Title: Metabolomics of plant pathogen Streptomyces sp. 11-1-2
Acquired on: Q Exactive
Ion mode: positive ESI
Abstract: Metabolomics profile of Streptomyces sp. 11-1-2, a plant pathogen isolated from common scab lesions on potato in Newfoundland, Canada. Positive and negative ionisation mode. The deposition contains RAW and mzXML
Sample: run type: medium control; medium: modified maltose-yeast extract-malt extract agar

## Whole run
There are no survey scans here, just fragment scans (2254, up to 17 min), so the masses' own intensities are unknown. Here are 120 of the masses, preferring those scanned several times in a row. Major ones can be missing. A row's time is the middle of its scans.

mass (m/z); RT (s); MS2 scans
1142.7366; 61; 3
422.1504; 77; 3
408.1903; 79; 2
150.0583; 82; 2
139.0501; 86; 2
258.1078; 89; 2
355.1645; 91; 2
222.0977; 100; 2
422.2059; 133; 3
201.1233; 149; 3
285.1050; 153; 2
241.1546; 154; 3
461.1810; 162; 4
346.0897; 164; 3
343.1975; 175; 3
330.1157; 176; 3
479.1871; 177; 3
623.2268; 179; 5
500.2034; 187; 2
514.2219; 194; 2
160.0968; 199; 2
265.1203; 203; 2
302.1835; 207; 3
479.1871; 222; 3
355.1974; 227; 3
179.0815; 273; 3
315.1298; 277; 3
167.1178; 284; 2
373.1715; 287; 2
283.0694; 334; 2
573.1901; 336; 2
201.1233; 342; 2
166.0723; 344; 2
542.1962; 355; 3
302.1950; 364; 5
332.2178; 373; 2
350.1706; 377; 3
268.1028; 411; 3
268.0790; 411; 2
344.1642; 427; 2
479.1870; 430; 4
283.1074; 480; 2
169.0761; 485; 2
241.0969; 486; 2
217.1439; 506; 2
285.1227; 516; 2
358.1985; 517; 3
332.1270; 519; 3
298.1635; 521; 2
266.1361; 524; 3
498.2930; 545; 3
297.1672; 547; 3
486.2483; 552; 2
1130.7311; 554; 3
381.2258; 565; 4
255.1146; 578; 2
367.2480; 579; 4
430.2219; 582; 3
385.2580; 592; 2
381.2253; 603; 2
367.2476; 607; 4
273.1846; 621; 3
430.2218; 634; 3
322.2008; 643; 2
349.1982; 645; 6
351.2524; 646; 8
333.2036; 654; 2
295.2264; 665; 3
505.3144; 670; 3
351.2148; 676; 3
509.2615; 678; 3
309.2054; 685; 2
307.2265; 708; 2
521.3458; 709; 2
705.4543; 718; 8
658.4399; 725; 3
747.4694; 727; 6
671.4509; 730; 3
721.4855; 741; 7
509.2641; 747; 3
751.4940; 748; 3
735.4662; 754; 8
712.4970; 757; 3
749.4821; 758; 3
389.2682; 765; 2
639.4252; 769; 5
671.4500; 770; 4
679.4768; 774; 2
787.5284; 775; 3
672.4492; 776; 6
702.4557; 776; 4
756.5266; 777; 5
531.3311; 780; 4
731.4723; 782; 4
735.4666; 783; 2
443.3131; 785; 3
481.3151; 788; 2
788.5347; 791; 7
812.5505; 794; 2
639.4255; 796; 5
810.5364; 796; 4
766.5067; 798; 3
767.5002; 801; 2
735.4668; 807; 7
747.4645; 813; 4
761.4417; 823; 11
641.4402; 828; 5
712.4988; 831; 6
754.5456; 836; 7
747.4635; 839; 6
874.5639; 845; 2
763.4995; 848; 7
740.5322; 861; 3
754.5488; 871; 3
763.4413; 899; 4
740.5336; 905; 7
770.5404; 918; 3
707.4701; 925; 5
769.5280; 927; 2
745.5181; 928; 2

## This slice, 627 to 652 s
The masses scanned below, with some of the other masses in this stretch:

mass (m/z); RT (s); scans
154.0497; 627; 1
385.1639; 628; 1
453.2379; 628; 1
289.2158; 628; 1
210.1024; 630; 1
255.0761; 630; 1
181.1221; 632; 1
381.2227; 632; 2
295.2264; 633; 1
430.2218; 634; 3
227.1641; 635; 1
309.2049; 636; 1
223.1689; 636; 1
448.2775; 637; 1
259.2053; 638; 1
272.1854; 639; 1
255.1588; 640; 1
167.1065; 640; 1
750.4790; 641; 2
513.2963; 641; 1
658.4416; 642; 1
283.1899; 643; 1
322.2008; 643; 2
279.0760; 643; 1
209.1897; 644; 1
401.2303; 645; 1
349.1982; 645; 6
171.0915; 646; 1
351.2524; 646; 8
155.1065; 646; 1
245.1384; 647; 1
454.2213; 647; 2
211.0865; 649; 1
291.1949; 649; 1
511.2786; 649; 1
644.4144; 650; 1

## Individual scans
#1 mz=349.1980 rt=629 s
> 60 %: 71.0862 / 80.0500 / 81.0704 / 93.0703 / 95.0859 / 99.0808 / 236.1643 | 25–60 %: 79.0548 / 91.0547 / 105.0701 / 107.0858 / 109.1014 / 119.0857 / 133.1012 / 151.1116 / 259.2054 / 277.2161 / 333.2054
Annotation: Low-mass fragments fit 151.1116 C10H15O+, 133.1012 C10H13+, 119.0857 C9H11+, 109.1014 C8H13+, 107.0858 C8H11+, 105.0701 C8H9+, 99.0808 C6H11O+, 95.0859 C7H11+, 93.0703 C7H9+, 91.0547 C7H7+, 81.0704 C6H9+, 80.0500 C5H6N+, 79.0548 C6H7+. Commonly read as 91.0547 (benzyl or tropylium), though other structures fit. No confident formula. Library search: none.

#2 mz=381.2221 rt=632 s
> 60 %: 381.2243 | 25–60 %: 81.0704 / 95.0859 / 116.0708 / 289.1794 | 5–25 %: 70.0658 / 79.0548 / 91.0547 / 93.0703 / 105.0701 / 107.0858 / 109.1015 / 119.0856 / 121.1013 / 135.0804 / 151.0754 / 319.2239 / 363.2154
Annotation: Low-mass fragments fit 135.0804 C9H11O+, 121.1013 C9H13+, 119.0856 C9H11+, 116.0708 C5H10NO2+, 109.1015 C8H13+, 107.0858 C8H11+, 105.0701 C8H9+, 95.0859 C7H11+, 93.0703 C7H9+, 91.0547 C7H7+, 81.0704 C6H9+, 79.0548 C6H7+. Commonly read as 91.0547 (benzyl or tropylium), though other structures fit. No confident formula. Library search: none.

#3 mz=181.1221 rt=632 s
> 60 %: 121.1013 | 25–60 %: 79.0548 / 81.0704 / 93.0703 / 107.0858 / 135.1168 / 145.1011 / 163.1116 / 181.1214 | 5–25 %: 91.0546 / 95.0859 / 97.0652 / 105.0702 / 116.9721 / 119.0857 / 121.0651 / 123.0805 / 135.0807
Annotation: Composition C11H17O2+; not identified further.
Assigned peaks: 79.0548 = C6H7+ | 81.0704 = C6H9+ | 91.0546 = C7H7+ | 93.0703 = C7H9+ | 95.0859 = C7H11+ | 97.0652 = C6H9O+ | 105.0702 = C8H9+ | 107.0858 = C8H11+ | 119.0857 = C9H11+ | 121.0651 = C8H9O+ | 121.1013 = C9H13+ | 123.0805 = C8H11O+ | 135.0807 = C9H11O+ | 135.1168 = C10H15+ | 145.1011 = C11H13+ | 163.1116 = C11H15O+ | 181.1214 = precursor

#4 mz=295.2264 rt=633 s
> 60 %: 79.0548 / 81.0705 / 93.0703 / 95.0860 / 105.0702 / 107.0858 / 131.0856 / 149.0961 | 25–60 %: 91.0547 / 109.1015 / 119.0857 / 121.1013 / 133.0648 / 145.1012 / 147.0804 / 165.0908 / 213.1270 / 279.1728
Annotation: Low-mass fragments fit 149.0961 C10H13O+, 121.1013 C9H13+, 119.0857 C9H11+, 109.1015 C8H13+, 107.0858 C8H11+, 105.0702 C8H9+, 95.0860 C7H11+, 93.0703 C7H9+, 91.0547 C7H7+, 81.0705 C6H9+, 79.0548 C6H7+. Commonly read as 91.0547 (benzyl or tropylium), though other structures fit. No confident formula. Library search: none.

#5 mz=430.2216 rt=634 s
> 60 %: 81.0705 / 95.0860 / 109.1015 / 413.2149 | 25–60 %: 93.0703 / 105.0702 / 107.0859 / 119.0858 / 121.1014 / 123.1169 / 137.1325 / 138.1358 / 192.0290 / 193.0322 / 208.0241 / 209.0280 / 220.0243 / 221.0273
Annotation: Low-mass fragments fit 137.1325 C10H17+, 123.1169 C9H15+, 121.1014 C9H13+, 119.0858 C9H11+, 109.1015 C8H13+, 107.0859 C8H11+, 105.0702 C8H9+, 95.0860 C7H11+, 93.0703 C7H9+, 81.0705 C6H9+. No confident formula. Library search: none.

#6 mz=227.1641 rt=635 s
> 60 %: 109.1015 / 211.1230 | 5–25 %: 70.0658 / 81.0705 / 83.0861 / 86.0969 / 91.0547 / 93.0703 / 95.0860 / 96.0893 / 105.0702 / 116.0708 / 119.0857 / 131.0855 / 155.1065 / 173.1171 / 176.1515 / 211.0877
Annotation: Low-mass fragments fit 173.1171 C9H17O3+, 155.1065 C9H15O2+, 109.1015 C8H13+, 95.0860 C7H11+, 93.0703 C7H9+, 83.0861 C6H11+, 81.0705 C6H9+. No confident formula. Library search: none.

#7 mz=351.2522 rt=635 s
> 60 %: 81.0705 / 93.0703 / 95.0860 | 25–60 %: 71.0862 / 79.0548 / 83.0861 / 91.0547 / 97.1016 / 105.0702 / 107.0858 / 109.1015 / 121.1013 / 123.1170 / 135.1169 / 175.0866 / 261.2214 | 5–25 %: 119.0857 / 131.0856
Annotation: Tentatively the lipid FA 18:3 ester of lactic acid (C21H34O4, [M+H]+).
Assigned peaks: 71.0862 = C5H11+ | 79.0548 = C6H7+ | 81.0705 = C6H9+ | 83.0861 = C6H11+ | 91.0547 = C7H7+ | 93.0703 = C7H9+ | 95.0860 = C7H11+ | 97.1016 = C7H13+ | 105.0702 = C8H9+ | 107.0858 = C8H11+ | 109.1015 = C8H13+ | 119.0857 = C9H11+ | 121.1013 = C9H13+ | 123.1170 = C9H15+ | 131.0856 = C10H11+ | 135.1169 = C10H15+ | 261.2214 = C18H29O+

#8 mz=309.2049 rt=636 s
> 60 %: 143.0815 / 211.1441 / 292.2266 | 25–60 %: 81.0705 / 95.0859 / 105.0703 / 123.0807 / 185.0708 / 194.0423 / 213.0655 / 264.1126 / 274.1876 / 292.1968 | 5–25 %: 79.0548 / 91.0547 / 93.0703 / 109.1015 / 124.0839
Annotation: Low-mass fragments fit 123.0807 C8H11O+, 109.1015 C8H13+, 105.0703 C8H9+, 95.0859 C7H11+, 93.0703 C7H9+, 91.0547 C7H7+, 81.0705 C6H9+, 79.0548 C6H7+. Commonly read as 91.0547 (benzyl or tropylium), though other structures fit. No confident formula. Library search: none.

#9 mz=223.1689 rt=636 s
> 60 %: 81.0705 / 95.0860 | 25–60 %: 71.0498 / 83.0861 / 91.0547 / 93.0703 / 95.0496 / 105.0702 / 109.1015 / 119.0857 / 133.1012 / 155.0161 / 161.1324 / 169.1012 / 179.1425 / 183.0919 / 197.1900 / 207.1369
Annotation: Composition C14H23O2+; not identified further.
Assigned peaks: 71.0498 = C4H7O+ | 81.0705 = C6H9+ | 83.0861 = C6H11+ | 91.0547 = C7H7+ | 93.0703 = C7H9+ | 95.0496 = C6H7O+ | 95.0860 = C7H11+ | 105.0702 = C8H9+ | 109.1015 = C8H13+ | 119.0857 = C9H11+ | 133.1012 = C10H13+ | 161.1324 = C12H17+ | 179.1425 = C12H19O+
Candidates for C14H22O2 [M+H]+, with the chance of each: 40% 2,5-Di-tert-butylhydroquinone, CC(C)(C)c1cc(O)c(C(C)(C)C)cc1O | 60% not listed

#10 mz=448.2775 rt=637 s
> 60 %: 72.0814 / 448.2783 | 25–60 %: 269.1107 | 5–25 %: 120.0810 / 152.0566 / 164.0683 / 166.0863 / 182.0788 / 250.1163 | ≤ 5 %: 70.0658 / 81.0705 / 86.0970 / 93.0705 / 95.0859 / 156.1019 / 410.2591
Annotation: Low-mass fragments fit 156.1019 C8H14NO2+, 120.0810 C8H10N+, 86.0970 C5H12N+. Commonly read as 120.0810 (phenylalanine immonium), though other structures fit. No confident formula. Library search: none.

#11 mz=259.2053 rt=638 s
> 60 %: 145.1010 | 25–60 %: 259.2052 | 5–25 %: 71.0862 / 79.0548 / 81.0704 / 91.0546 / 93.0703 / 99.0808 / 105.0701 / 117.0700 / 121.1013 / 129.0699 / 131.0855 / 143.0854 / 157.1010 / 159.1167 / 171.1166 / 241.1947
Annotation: Composition C18H27O+; not identified further.
Assigned peaks: 71.0862 = C5H11+ | 79.0548 = C6H7+ | 81.0704 = C6H9+ | 91.0546 = C7H7+ | 93.0703 = C7H9+ | 99.0808 = C6H11O+ | 105.0701 = C8H9+ | 117.0700 = C9H9+ | 121.1013 = C9H13+ | 129.0699 = C10H9+ | 131.0855 = C10H11+ | 143.0854 = C11H11+ | 145.1010 = C11H13+ | 157.1010 = C12H13+ | 159.1167 = C12H15+ | 171.1166 = C13H15+ | 241.1947 = C18H25+ | 259.2052 = precursor

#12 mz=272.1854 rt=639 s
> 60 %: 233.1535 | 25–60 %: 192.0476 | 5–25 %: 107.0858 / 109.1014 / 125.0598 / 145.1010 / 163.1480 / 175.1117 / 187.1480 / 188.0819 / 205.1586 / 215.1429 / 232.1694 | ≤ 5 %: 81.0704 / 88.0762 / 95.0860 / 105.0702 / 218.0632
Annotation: Composition C14H26NO4+; not identified further. This ion alone may not settle the call. Some main peaks are unassigned, so the spectrum may be mixed.

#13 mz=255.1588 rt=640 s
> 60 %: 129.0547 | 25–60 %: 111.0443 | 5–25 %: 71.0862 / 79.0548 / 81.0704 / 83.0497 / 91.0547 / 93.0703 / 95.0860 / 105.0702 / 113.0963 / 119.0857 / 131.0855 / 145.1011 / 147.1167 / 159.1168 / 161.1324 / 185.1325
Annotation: C14H23O4+; most likely C14H22O4 as [M+H]+. No structure assigned.
Assigned peaks: 71.0862 = C5H11+ | 79.0548 = C6H7+ | 81.0704 = C6H9+ | 83.0497 = C5H7O+ | 91.0547 = C7H7+ | 93.0703 = C7H9+ | 95.0860 = C7H11+ | 105.0702 = C8H9+ | 111.0443 = C6H7O2+ | 113.0963 = C7H13O+ | 119.0857 = C9H11+ | 129.0547 = C6H9O3+ | 131.0855 = C10H11+ | 145.1011 = C11H13+ | 147.1167 = C11H15+ | 159.1168 = C12H15+ | 161.1324 = C12H17+

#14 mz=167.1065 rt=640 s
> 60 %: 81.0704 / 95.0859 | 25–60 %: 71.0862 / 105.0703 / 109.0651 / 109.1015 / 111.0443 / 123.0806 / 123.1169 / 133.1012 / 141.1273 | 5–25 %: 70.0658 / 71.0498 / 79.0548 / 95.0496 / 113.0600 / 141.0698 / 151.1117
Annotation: Precursor loses CO2 to 123.1169, C4H8 to 111.0443. Low-mass fragments fit 151.1117 C10H15O+, 133.1012 C10H13+, 123.1169 C9H15+, 123.0806 C8H11O+, 113.0600 C6H9O2+, 111.0443 C6H7O2+, 109.1015 C8H13+, 109.0651 C7H9O+, 105.0703 C8H9+, 95.0859 C7H11+, 95.0496 C6H7O+, 81.0704 C6H9+, 79.0548 C6H7+. No confident formula. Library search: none.

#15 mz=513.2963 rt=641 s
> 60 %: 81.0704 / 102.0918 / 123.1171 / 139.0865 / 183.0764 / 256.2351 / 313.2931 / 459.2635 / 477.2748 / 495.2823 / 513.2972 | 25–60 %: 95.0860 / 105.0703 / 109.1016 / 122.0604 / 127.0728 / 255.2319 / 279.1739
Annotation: C29H41N2O6+; most likely C29H40N2O6 as [M+H]+. No structure assigned.
Assigned peaks: 81.0704 = C6H9+ | 95.0860 = C7H11+ | 102.0918 = C5H12NO+ | 105.0703 = C8H9+ | 109.1016 = C8H13+ | 122.0604 = C7H8NO+ | 123.1171 = C9H15+ | 139.0865 = C7H11N2O+ | 183.0764 = C8H11N2O3+ | 255.2319 = C16H31O2+ | 279.1739 = C20H23O+ | 459.2635 = C29H35N2O3+ | 477.2748 = C29H37N2O4+ | 513.2972 = precursor

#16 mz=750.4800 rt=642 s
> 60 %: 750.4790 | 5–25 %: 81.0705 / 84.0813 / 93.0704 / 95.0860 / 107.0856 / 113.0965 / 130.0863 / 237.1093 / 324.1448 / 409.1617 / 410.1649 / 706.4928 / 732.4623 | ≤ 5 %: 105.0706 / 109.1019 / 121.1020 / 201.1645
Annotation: Precursor loses CO2 to 706.4928. Low-mass fragments fit 130.0863 C6H12NO2+, 113.0965 C7H13O+, 107.0856 C8H11+, 95.0860 C7H11+, 93.0704 C7H9+, 84.0813 C5H10N+. Commonly read as 84.0813 (lysine or pipecolate immonium), though other structures fit. No confident formula. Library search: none.

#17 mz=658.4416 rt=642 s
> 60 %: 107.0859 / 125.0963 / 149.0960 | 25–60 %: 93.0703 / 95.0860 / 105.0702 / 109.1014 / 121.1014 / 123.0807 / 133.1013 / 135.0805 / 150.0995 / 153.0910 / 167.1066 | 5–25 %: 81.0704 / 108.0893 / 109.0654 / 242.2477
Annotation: Candidate ion formulas, none certain: C37H60N3O7+ 0.54; C33H66NNaO8P+ 0.09. If right, neutral C37H59N3O7, [M+H]+. Assuming C37H60N3O7+: fragment formulas: 242.2477 C15H32NO+, 167.1066 C10H15O2+, 153.0910 C9H13O2+, 149.0960 C10H13O+, 135.0805 C9H11O+, 133.1013 C10H13+, 125.0963 C8H13O+, 123.0807 C8H11O+, 121.1014 C9H13+, 109.1014 C8H13+, 109.0654 C7H9O+, 107.0859 C8H11+, 105.0702 C8H9+, 95.0860 C7H11+, 93.0703 C7H9+, 81.0704 C6H9+. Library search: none.

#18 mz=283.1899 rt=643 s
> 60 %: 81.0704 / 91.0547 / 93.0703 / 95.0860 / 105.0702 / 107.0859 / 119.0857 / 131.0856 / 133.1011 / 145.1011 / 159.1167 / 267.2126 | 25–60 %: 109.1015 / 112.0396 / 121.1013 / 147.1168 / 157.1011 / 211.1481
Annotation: Low-mass fragments fit 147.1168 C11H15+, 133.1011 C10H13+, 121.1013 C9H13+, 119.0857 C9H11+, 109.1015 C8H13+, 107.0859 C8H11+, 105.0702 C8H9+, 95.0860 C7H11+, 93.0703 C7H9+, 91.0547 C7H7+, 81.0704 C6H9+. Commonly read as 91.0547 (benzyl or tropylium), though other structures fit. No confident formula. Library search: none.

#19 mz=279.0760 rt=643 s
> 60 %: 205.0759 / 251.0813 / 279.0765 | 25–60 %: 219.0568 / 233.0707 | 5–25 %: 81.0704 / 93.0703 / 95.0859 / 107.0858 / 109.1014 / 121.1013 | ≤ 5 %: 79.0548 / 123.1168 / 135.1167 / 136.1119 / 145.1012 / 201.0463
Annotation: C16H11N2O3+; most likely C16H10N2O3 as [M+H]+. No structure assigned.
Assigned peaks: 205.0759 = C14H9N2+ | 233.0707 = C15H9N2O+ | 251.0813 = C15H11N2O2+ | 279.0765 = precursor
Candidates for C16H10N2O3 [M+H]+, with the chance of each: 23% 1-(furan-3-yl)-9H-pyrido[3,4-b]indole-3-carboxylic acid, O=C(O)c1cc2c([nH]c3ccccc32)c(-c2ccoc2)n1 | 23% Dehydroxymethylflazine, O=C(O)c1cc2c([nH]c3ccccc32)c(-c2ccco2)n1 | 4% O=C(O)C(=O)c1c[nH]c2c1ccc1c3ccccc3[nH]c12 | 3% 11-oxo-5,10-dihydroindolo[3,2-b]quinoline-9-carboxylic acid, O=C(O)c1cccc2c1[nH]c1c(=O)c3ccccc3[nH]c12 | 47% not listed

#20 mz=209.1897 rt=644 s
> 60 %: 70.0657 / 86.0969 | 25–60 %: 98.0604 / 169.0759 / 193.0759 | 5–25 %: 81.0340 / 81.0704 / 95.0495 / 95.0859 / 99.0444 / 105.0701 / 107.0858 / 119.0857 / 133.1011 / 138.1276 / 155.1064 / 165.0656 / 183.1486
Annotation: Low-mass fragments fit 138.1276 C9H16N+, 107.0858 C8H11+, 95.0859 C7H11+, 95.0495 C6H7O+, 81.0704 C6H9+, 81.0340 C5H5O+. No confident formula. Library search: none.

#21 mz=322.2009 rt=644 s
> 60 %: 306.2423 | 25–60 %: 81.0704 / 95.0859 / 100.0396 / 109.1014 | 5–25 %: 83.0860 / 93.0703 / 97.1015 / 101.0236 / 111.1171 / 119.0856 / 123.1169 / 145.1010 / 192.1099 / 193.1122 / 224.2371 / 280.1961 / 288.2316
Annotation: Tentative composition C18H28NO4+.
Assigned peaks: 81.0704 = C6H9+ | 83.0860 = C6H11+ | 93.0703 = C7H9+ | 95.0859 = C7H11+ | 97.1015 = C7H13+ | 100.0396 = C4H6NO2+ | 101.0236 = C4H5O3+ | 109.1014 = C8H13+ | 111.1171 = C8H15+ | 119.0856 = C9H11+ | 123.1169 = C9H15+ | 145.1010 = C11H13+

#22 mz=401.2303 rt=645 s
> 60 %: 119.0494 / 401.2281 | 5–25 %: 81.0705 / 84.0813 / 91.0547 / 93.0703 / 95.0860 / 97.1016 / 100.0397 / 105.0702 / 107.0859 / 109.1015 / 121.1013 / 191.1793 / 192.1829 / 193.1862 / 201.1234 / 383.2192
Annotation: Low-mass fragments fit 121.1013 C9H13+, 109.1015 C8H13+, 107.0859 C8H11+, 105.0702 C8H9+, 100.0397 C4H6NO2+, 97.1016 C7H13+, 95.0860 C7H11+, 93.0703 C7H9+, 91.0547 C7H7+, 84.0813 C5H10N+. Commonly read as 84.0813 (lysine or pipecolate immonium), though other structures fit. No confident formula. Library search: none.

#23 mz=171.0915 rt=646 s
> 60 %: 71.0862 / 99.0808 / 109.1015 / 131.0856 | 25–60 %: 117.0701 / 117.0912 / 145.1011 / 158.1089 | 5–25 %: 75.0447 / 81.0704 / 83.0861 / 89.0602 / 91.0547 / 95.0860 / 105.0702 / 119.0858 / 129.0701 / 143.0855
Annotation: Low-mass fragments fit 143.0855 C11H11+, 129.0701 C10H9+, 119.0858 C9H11+, 117.0701 C9H9+, 105.0702 C8H9+, 95.0860 C7H11+, 91.0547 C7H7+, 81.0704 C6H9+. Commonly read as 91.0547 (benzyl or tropylium), though other structures fit. No confident formula. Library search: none.

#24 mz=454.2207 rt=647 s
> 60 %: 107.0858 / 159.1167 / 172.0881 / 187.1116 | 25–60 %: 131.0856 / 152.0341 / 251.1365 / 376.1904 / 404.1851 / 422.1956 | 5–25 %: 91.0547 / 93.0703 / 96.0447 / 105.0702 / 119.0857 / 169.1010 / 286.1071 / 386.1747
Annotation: Composition C26H32NO6+; not identified further.
Assigned peaks: 91.0547 = C7H7+ | 93.0703 = C7H9+ | 96.0447 = C5H6NO+ | 105.0702 = C8H9+ | 107.0858 = C8H11+ | 119.0857 = C9H11+ | 131.0856 = C10H11+ | 152.0341 = C7H6NO3+ | 159.1167 = C12H15+ | 169.1010 = C13H13+ | 172.0881 = C12H12O+• | 187.1116 = C13H15O+ | 286.1071 = C16H16NO4+ | 376.1904 = C24H26NO3+ | 386.1747 = C25H24NO3+ | 404.1851 = C25H26NO4+ | 422.1956 = C25H28NO5+

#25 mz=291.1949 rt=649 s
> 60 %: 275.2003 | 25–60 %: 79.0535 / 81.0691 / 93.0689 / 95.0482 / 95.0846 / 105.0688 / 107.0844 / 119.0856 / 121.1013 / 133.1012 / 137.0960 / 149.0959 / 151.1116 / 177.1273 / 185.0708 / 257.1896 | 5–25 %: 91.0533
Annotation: Composition C18H27O3+; not identified further.
Assigned peaks: 79.0535 = C6H7+ | 81.0691 = C6H9+ | 119.0856 = C9H11+ | 121.1013 = C9H13+ | 133.1012 = C10H13+ | 137.0960 = C9H13O+ | 149.0959 = C10H13O+ | 151.1116 = C10H15O+ | 177.1273 = C12H17O+

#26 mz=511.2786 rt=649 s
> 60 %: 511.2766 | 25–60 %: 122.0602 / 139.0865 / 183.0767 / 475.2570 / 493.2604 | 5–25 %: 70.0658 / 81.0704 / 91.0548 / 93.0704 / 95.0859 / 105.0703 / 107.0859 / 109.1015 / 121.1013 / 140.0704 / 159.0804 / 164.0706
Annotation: Low-mass fragments fit 140.0704 C7H10NO2+, 139.0865 C7H11N2O+, 122.0602 C7H8NO+, 121.1013 C9H13+, 109.1015 C8H13+, 107.0859 C8H11+, 105.0703 C8H9+, 95.0859 C7H11+, 93.0704 C7H9+, 91.0548 C7H7+, 81.0704 C6H9+. Commonly read as 91.0548 (benzyl or tropylium), though other structures fit. No confident formula. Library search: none.

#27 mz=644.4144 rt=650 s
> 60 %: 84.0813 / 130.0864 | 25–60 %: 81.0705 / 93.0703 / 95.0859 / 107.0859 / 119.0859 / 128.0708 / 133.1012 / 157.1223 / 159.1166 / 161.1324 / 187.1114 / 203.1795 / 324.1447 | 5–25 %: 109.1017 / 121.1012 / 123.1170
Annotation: Composition C37H58NO8+; not identified further.
Assigned peaks: 81.0705 = C6H9+ | 84.0813 = C5H10N+ | 93.0703 = C7H9+ | 95.0859 = C7H11+ | 107.0859 = C8H11+ | 109.1017 = C8H13+ | 119.0859 = C9H11+ | 121.1012 = C9H13+ | 123.1170 = C9H15+ | 128.0708 = C6H10NO2+ | 130.0864 = C6H12NO2+ | 133.1012 = C10H13+ | 157.1223 = C9H17O2+ | 159.1166 = C12H15+ | 161.1324 = C12H17+ | 187.1114 = C13H15O+ | 203.1795 = C15H23+ | 324.1447 = C16H22NO6+

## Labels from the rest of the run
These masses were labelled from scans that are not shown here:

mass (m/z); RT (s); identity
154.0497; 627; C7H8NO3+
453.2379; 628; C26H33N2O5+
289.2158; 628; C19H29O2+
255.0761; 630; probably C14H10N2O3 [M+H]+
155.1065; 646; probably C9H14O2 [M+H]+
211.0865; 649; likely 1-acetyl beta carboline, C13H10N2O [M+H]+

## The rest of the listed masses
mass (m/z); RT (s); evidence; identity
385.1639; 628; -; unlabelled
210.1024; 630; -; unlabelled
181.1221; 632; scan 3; C11H17O2+
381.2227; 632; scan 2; unlabelled
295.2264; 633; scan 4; unlabelled
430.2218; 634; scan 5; unlabelled
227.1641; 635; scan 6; unlabelled
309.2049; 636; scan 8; unlabelled
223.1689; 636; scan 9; C14H23O2+
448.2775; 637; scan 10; unlabelled
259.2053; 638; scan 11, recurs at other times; C18H27O+ (perhaps background, or a peak's tail)
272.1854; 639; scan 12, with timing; probably [M+NH4]+ of the molecule that gives 255.1588 (C14H22O4)
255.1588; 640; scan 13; probably C14H22O4 [M+H]+
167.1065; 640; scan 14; unlabelled
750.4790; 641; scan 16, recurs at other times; unlabelled (perhaps background, or a peak's tail)
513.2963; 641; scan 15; probably C29H40N2O6 [M+H]+
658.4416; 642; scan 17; unlabelled
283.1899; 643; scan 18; unlabelled
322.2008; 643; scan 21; tentatively C18H28NO4+
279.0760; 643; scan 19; probably C16H10N2O3 [M+H]+
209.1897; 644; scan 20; unlabelled
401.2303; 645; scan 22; unlabelled
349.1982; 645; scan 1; unlabelled
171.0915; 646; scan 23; unlabelled
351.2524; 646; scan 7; tentatively FA 18:3 ester of lactic acid, C21H34O4 [M+H]+
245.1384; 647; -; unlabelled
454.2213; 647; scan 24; C26H32NO6+
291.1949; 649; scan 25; C18H27O3+
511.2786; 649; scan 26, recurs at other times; unlabelled (perhaps background, or a peak's tail)
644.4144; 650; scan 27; C37H58NO8+

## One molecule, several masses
- At 640 s, 2 masses probably come from one molecule, C14H22O4: 255.1588 [M+H]+ and 272.1854 [M+NH4]+.